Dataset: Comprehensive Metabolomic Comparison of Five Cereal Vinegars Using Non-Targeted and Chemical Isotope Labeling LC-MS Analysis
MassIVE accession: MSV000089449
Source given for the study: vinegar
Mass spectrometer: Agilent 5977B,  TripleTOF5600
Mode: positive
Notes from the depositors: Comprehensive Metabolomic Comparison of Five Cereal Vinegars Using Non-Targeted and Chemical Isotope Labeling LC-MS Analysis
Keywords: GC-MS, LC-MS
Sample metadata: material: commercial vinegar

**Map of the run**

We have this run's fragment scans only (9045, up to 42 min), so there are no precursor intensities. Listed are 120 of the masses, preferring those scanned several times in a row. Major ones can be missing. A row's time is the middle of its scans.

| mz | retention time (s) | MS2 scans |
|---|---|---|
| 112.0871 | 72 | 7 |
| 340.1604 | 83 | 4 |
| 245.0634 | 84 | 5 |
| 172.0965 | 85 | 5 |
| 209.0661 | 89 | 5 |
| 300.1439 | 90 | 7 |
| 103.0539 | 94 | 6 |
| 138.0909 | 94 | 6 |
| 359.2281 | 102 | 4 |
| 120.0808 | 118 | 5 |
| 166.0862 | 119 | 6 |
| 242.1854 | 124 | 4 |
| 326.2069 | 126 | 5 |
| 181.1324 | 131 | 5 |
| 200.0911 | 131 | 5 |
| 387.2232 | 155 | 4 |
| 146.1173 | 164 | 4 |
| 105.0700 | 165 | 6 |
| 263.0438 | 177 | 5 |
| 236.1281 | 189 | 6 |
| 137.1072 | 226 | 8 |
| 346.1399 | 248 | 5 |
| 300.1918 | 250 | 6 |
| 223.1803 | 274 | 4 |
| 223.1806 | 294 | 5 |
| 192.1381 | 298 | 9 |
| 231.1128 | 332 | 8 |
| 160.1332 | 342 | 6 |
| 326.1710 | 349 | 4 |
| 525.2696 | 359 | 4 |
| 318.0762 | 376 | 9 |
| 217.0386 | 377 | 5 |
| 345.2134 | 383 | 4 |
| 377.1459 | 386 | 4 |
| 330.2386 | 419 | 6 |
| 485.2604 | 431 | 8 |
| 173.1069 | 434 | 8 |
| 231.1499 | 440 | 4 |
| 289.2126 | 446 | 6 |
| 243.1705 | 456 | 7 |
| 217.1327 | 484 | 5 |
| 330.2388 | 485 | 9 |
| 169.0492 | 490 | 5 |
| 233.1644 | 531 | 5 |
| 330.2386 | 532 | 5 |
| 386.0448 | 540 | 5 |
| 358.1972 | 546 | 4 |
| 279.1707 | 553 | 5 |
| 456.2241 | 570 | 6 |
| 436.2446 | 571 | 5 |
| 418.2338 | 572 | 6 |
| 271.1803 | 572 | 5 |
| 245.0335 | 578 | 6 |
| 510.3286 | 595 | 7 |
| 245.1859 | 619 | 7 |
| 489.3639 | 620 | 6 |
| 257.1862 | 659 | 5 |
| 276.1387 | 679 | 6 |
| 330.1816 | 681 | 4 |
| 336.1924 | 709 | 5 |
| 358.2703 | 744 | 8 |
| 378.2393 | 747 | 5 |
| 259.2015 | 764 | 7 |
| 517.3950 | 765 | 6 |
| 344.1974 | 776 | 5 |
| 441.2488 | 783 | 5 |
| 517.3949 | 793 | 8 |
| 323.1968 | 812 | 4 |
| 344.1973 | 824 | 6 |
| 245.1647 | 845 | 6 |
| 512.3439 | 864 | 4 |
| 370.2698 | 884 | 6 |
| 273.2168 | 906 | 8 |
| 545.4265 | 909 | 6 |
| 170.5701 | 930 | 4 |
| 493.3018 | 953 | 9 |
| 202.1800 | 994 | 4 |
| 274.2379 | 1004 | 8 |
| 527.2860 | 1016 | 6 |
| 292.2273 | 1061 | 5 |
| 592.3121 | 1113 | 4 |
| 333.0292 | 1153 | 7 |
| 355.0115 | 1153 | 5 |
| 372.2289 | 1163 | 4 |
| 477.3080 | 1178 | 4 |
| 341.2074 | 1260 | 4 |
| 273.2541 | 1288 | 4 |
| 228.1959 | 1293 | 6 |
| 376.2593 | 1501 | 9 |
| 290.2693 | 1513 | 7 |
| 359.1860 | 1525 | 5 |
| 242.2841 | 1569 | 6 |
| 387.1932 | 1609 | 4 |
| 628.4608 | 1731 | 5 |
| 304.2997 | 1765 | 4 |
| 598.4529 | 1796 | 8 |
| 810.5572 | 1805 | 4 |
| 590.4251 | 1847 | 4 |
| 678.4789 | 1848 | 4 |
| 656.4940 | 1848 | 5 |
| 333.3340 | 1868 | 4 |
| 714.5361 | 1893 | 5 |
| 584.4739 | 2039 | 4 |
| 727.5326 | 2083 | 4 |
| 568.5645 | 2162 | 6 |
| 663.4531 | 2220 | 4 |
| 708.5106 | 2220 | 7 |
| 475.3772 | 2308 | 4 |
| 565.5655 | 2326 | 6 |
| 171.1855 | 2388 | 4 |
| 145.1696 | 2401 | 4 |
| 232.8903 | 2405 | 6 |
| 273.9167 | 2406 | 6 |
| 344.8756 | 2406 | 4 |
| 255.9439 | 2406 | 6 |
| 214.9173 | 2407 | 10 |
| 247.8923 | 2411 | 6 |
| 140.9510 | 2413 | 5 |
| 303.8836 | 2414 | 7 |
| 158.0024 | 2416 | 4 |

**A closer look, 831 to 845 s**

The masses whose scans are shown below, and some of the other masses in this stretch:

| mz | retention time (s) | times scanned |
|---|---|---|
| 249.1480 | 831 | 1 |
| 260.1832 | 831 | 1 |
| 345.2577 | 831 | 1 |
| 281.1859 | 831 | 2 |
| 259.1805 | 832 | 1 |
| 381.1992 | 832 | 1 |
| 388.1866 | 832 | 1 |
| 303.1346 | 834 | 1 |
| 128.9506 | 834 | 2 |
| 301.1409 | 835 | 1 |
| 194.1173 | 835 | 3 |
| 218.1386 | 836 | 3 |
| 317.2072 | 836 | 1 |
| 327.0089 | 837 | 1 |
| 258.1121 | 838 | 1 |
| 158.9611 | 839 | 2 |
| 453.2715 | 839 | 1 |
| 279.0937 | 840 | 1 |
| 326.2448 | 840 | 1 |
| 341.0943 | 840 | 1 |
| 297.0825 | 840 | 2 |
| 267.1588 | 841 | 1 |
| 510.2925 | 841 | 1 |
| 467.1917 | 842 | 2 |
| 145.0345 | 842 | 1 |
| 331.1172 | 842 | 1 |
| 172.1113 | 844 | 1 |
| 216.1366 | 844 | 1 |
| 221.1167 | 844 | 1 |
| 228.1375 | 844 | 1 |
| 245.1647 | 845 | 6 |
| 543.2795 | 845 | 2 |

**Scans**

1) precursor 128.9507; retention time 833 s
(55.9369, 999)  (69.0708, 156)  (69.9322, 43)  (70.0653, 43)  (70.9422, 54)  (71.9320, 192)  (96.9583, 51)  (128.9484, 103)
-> Reads as inorganic or metal-containing ion. Confidence 0.80.

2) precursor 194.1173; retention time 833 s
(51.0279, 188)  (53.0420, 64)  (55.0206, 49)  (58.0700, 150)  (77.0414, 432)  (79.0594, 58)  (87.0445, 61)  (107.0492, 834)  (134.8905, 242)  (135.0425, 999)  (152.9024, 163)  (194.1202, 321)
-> Ion formula probably C11H16NO2+. The call may need more than this one scan. Some main peaks are unassigned, so the spectrum may be mixed.

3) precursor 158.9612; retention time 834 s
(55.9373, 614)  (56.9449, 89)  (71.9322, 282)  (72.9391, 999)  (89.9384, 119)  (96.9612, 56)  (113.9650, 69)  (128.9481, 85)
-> Reads as inorganic or metal-containing ion. Confidence 0.80.

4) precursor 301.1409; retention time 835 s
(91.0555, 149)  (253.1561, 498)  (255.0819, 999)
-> Ion formula probably C16H22NaO4+.

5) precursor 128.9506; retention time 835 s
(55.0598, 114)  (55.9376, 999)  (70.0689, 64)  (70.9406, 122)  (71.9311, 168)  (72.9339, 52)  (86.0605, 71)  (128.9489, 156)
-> Reads as inorganic or metal-containing ion. Confidence 0.80.

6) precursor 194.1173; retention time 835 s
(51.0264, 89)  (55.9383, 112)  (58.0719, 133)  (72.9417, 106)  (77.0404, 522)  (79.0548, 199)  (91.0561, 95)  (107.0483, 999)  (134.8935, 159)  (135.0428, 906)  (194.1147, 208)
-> Ion formula probably C11H16NO2+. The call may need more than this one scan.

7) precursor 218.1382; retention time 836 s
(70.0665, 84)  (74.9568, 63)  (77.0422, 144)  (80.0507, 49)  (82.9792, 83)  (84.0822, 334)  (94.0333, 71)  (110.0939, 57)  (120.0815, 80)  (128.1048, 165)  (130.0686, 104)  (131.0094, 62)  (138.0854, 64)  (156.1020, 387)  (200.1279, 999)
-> Ion formula probably C10H20NO4+. Another ion of the same compound would help confirm this. Confidence 0.73.
Peak assignments:
- 80.0507 C5H6N+
- 120.0815 C8H10N+
- 156.1020 C8H14NO2+ (C2H6O2 lost)
- 200.1279 C10H18NO3+ (H2O lost)

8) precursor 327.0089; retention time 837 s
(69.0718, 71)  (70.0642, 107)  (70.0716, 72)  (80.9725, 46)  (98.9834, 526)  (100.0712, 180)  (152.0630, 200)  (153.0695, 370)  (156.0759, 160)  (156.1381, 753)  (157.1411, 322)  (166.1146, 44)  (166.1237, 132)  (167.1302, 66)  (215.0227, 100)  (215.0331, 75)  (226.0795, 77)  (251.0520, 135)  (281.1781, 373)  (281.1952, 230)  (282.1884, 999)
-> Fragments with one fitting formula: 70.0642 C4H8N+. No formula scored well. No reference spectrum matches.

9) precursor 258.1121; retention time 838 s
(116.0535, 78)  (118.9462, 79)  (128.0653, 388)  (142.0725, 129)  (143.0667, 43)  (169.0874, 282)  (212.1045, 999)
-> Ion formula probably C15H16NO3+.

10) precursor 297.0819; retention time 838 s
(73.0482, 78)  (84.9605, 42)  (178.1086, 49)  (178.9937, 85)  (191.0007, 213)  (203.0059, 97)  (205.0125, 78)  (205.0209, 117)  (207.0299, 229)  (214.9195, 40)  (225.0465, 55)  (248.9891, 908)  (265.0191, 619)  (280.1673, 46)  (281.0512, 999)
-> Reads as siloxane background ion. Confidence 0.95.

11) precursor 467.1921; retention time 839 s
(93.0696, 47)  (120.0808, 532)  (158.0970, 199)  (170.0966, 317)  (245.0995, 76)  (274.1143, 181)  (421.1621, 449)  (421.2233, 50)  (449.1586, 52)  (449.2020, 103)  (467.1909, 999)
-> Fragments with one fitting formula: 170.0966 C12H12N+, 158.0970 C11H12N+, 120.0808 C8H10N+, 93.0696 C7H9+. No formula scored well. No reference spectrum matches.

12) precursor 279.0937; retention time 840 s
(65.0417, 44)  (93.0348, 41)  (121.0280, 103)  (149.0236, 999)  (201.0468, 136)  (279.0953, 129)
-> Composition C18H16OP+; not identified further. Some main peaks are unassigned, so the spectrum may be mixed.

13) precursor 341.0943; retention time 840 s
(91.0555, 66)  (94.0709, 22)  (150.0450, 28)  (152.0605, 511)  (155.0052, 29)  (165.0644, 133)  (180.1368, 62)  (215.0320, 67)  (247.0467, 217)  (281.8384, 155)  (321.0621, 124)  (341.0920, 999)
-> Ion C19H18O4P+, likely [M+H]+ of C19H17O4P; structure open.

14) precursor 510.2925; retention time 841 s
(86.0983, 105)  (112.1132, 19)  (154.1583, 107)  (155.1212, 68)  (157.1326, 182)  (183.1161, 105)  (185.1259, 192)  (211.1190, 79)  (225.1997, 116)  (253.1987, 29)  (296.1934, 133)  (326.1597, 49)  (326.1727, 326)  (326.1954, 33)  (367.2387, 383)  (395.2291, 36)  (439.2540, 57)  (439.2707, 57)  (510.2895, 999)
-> Fragments with one fitting formula: 154.1583 C10H20N+, 112.1132 C7H14N+. No formula scored well. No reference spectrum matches.

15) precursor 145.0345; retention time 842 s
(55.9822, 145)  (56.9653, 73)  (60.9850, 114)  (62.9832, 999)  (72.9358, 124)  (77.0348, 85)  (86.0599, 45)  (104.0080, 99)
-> Reads as inorganic or metal-containing ion. Confidence 0.80.

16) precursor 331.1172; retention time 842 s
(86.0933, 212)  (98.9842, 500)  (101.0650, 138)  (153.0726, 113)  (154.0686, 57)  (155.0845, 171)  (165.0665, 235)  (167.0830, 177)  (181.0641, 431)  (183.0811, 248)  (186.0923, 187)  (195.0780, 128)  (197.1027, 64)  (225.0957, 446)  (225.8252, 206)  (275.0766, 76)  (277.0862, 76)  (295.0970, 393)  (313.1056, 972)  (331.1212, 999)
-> Mass differences fit 2 H2O to 295.0970, C6H8O6 to 155.0845. No formula scored well. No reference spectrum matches.

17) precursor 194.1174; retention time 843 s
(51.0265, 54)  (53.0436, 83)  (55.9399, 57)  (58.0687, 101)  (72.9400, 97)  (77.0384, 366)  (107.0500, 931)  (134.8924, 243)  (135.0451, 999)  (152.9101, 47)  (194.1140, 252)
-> Composition C11H16NO2+; not identified further. Confidence 1.00.
Peak assignments:
- 77.0384 C6H5+ (C5H11NO2 lost)
- 107.0500 C7H7O+ (C4H9NO lost)
- 135.0451 C8H7O2+ (C3H9N lost)

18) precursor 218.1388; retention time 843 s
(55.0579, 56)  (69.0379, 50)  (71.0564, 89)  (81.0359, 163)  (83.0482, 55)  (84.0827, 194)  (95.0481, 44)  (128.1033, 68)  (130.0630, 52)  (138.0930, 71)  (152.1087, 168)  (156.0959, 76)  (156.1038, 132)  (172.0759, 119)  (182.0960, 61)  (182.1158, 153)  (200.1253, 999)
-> Ion formula probably C10H20NO4+. The call may need more than this one scan.

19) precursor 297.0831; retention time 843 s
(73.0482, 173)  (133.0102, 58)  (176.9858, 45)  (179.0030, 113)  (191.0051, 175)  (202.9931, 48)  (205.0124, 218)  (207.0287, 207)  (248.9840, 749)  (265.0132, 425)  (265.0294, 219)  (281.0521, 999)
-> Reads as siloxane background ion. Confidence 0.95.

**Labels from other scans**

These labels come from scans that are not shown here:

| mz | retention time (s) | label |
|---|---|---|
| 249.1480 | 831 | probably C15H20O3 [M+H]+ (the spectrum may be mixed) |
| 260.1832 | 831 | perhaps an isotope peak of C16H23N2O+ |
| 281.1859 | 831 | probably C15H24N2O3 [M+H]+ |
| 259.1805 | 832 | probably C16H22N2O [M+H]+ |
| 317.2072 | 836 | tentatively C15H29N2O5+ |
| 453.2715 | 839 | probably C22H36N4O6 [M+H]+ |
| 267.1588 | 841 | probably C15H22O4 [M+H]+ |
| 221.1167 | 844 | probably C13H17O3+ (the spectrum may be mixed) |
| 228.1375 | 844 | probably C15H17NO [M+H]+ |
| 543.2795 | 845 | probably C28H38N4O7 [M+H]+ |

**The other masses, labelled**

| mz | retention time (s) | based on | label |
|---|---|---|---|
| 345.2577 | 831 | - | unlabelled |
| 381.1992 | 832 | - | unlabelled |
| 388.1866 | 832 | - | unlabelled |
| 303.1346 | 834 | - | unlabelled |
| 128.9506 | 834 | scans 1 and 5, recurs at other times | probably an inorganic or metal-containing ion (perhaps background, or a peak's tail) |
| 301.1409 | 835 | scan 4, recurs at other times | tentatively C16H22NaO4+ (perhaps background, or a peak's tail) |
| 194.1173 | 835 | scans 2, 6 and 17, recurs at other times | tentatively C11H16NO2+ (the spectrum may be mixed) (perhaps background, or a peak's tail) |
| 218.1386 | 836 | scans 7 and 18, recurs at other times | tentatively C10H20NO4+ (perhaps background, or a peak's tail) |
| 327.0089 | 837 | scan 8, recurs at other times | unlabelled (perhaps background, or a peak's tail) |
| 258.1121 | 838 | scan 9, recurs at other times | tentatively C15H16NO3+ (perhaps background, or a peak's tail) |
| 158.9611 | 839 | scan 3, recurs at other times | probably an inorganic or metal-containing ion (perhaps background, or a peak's tail) |
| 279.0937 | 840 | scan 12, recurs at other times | probably C18H16OP+ (the spectrum may be mixed) (perhaps background, or a peak's tail) |
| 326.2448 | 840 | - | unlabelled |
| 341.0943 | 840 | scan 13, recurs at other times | probably C19H17O4P [M+H]+ (perhaps background, or a peak's tail) |
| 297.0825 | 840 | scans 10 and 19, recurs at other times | probably a siloxane background ion (perhaps background, or a peak's tail) |
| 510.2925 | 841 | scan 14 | unlabelled |
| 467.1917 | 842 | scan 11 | unlabelled |
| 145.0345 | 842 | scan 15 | probably an inorganic or metal-containing ion |
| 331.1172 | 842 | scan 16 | unlabelled |
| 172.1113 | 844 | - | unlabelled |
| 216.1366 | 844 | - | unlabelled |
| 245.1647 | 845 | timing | probably [M+NH4]+ of the molecule that gives 228.1375 (C15H17NO) |

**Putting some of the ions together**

- At 844 s, 2 masses probably come from one molecule, C15H17NO: 228.1375 [M+H]+ and 245.1647 [M+NH4]+.